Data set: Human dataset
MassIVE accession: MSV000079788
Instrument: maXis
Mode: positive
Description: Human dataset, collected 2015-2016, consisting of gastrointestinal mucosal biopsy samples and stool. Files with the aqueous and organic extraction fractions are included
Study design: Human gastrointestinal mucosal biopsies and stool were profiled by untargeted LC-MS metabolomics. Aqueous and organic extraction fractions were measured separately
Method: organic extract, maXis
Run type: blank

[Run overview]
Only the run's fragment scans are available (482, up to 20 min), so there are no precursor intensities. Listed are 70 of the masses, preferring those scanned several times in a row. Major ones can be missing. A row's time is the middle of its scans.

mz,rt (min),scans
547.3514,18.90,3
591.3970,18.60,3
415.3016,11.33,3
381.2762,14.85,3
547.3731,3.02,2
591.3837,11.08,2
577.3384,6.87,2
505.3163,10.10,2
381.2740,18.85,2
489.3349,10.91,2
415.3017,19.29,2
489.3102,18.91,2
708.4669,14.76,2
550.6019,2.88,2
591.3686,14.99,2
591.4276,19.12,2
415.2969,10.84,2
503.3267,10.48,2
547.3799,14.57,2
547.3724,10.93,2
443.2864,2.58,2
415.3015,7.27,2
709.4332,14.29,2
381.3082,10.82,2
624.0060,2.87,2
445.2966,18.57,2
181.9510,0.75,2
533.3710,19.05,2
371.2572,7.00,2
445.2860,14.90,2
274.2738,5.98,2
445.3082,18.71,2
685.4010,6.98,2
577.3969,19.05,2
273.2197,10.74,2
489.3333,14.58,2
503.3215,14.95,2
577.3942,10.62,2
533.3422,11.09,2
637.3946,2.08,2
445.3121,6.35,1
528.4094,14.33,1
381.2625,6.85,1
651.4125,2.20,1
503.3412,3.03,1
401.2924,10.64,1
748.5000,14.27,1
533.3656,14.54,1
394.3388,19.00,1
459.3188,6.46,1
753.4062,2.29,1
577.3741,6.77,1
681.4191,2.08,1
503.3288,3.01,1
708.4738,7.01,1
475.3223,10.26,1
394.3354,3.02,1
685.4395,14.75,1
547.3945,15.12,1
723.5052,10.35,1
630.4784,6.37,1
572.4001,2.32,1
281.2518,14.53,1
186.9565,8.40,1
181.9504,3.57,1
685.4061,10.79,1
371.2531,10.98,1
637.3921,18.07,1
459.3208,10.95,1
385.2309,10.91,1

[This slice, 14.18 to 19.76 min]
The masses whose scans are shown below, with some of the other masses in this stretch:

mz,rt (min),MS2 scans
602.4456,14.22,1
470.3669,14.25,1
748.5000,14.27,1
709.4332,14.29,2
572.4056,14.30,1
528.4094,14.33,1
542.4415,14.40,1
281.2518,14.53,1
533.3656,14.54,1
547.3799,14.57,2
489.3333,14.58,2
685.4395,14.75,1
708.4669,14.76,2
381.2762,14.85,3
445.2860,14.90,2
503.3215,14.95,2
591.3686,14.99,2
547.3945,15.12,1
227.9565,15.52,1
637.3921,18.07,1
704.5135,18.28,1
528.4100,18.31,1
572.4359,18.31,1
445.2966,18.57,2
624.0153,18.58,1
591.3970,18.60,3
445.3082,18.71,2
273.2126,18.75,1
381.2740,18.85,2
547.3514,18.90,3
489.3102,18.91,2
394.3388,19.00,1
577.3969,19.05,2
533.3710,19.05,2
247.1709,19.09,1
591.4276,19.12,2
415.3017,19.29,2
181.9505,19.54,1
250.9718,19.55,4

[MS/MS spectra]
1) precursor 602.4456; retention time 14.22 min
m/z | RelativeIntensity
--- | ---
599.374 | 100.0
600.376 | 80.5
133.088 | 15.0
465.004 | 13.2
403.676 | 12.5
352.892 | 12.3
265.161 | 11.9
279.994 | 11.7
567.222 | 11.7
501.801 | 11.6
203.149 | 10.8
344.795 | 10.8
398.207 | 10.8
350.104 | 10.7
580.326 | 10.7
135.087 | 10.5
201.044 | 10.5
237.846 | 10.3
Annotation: Tentative composition C29H64NO11+. The call may need more than this one scan. Some main peaks are unassigned, so the spectrum may be mixed.

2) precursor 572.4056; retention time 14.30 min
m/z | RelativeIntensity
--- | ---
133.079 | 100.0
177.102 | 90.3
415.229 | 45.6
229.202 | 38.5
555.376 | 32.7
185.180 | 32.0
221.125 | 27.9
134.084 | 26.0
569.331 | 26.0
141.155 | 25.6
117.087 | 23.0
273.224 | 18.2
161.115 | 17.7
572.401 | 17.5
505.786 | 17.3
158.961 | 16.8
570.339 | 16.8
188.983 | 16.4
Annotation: Losses from the precursor: NH3 to 555.376. No formula scored well. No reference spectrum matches.

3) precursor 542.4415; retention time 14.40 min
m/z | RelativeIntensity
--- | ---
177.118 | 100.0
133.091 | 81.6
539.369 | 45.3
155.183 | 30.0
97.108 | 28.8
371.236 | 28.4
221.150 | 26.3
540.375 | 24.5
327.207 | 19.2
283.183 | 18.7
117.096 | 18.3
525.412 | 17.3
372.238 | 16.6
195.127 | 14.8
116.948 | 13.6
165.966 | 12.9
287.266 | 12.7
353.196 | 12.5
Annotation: Losses from the precursor: NH3 to 525.412. No formula scored well. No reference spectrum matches.

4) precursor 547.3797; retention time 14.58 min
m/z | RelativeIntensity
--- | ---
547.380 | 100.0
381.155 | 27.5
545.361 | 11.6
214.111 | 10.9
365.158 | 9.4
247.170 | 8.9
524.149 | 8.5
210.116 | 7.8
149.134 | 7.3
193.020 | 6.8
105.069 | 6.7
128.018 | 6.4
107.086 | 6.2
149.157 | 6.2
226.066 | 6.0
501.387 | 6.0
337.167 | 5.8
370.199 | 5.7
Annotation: No formula scored well. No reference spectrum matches.

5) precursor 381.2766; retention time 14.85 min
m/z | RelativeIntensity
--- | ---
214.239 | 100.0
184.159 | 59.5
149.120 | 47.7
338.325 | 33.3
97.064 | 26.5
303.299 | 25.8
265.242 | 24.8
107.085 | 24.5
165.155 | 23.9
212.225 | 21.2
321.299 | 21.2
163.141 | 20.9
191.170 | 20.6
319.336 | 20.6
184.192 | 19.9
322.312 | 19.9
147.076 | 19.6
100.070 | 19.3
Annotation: No formula scored well. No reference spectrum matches.

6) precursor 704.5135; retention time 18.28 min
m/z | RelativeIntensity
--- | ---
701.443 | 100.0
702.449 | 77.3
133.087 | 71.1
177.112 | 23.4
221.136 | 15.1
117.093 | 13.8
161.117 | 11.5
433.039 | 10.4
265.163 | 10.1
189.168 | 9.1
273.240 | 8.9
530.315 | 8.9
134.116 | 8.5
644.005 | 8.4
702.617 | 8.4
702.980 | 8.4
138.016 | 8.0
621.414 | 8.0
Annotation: Tentative composition C34H74NO13+. Some main peaks are unassigned, so the spectrum may be mixed.

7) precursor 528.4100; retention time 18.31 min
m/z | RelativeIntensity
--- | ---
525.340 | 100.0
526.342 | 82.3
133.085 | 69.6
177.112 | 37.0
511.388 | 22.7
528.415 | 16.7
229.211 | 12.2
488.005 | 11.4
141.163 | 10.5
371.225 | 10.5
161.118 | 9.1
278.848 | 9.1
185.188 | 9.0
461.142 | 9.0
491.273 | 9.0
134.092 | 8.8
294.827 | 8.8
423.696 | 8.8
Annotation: Likely formula C26H54O9 ([M+NH4]+, ion C26H58NO9+).

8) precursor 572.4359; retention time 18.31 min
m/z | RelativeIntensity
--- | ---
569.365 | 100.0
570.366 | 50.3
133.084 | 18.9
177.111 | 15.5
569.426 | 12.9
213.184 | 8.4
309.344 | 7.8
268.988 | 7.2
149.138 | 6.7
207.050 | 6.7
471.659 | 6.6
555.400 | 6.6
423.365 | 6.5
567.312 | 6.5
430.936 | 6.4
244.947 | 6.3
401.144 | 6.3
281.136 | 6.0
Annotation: Tentative composition C28H62NO10+. The call may need more than this one scan. Some main peaks are unassigned, so the spectrum may be mixed.

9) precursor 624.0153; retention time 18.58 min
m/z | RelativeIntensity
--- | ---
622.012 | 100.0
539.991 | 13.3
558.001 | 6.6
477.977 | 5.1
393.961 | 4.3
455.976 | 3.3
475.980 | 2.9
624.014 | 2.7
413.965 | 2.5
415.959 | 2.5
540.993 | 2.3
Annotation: Reads as inorganic or metal-containing ion. Estimated probability 0.80.

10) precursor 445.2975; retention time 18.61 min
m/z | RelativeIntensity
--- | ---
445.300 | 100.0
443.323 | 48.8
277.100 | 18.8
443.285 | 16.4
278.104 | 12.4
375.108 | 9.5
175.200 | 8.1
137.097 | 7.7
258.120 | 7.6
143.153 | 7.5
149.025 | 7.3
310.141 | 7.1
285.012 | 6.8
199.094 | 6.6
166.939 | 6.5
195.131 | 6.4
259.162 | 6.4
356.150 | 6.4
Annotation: No formula scored well. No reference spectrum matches.

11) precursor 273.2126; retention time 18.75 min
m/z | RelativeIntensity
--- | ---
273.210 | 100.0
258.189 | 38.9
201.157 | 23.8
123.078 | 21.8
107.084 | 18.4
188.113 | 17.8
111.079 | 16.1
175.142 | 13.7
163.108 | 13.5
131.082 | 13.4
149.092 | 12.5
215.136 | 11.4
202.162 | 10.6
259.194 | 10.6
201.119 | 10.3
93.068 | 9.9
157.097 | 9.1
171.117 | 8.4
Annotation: No formula scored well. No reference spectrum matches.

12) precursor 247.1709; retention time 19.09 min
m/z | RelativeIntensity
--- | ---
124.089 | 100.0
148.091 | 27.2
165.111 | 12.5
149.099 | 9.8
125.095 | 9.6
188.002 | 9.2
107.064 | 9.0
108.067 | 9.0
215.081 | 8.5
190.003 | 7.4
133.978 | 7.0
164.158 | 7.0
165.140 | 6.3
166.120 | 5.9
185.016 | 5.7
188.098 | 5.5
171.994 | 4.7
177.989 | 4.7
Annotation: The ion at 124.089 would be the monomer if this is a proton-bound dimer. Formula candidates: C13H27O2S+, score 0.21. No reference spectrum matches.

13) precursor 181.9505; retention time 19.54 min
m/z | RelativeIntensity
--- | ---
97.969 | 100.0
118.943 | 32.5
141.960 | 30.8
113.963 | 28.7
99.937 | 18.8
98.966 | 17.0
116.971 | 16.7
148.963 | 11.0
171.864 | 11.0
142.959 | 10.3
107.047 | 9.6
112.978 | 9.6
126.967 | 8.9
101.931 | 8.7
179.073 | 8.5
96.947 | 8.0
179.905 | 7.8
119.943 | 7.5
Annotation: Reads as inorganic or metal-containing ion. Estimated probability 0.80.

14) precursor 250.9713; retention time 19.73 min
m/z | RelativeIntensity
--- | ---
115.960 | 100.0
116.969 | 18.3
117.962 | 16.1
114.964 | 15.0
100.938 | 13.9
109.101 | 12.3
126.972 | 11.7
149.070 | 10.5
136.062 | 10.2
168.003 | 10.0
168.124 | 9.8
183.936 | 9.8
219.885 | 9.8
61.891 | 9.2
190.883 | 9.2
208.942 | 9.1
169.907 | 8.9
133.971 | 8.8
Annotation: No formula scored well. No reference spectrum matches.

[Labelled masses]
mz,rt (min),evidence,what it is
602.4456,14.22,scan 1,tentatively C29H64NO11+ (the spectrum may be mixed)
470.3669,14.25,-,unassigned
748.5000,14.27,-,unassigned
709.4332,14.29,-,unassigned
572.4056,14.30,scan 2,unassigned
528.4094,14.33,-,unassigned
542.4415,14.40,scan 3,unassigned
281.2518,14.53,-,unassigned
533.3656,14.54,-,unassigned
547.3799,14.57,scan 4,unassigned
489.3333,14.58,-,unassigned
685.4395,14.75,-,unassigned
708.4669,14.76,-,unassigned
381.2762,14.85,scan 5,unassigned
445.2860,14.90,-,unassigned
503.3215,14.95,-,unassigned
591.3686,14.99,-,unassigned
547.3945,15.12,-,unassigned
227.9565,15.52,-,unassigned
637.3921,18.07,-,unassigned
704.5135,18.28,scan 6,tentatively C34H74NO13+ (the spectrum may be mixed)
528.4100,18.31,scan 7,probably C26H54O9 [M+NH4]+
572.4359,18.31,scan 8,tentatively C28H62NO10+ (the spectrum may be mixed)
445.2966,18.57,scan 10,unassigned
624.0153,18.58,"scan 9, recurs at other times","probably an inorganic or metal-containing ion (perhaps background, or a peak's tail)"
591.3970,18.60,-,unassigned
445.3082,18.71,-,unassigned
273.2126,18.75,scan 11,unassigned
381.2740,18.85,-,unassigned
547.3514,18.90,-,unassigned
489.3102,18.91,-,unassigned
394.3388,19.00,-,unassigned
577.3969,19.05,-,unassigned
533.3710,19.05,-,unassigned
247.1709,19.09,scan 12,unassigned
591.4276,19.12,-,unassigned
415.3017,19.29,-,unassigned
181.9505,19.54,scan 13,probably an inorganic or metal-containing ion
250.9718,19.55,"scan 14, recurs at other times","unassigned (perhaps background, or a peak's tail)"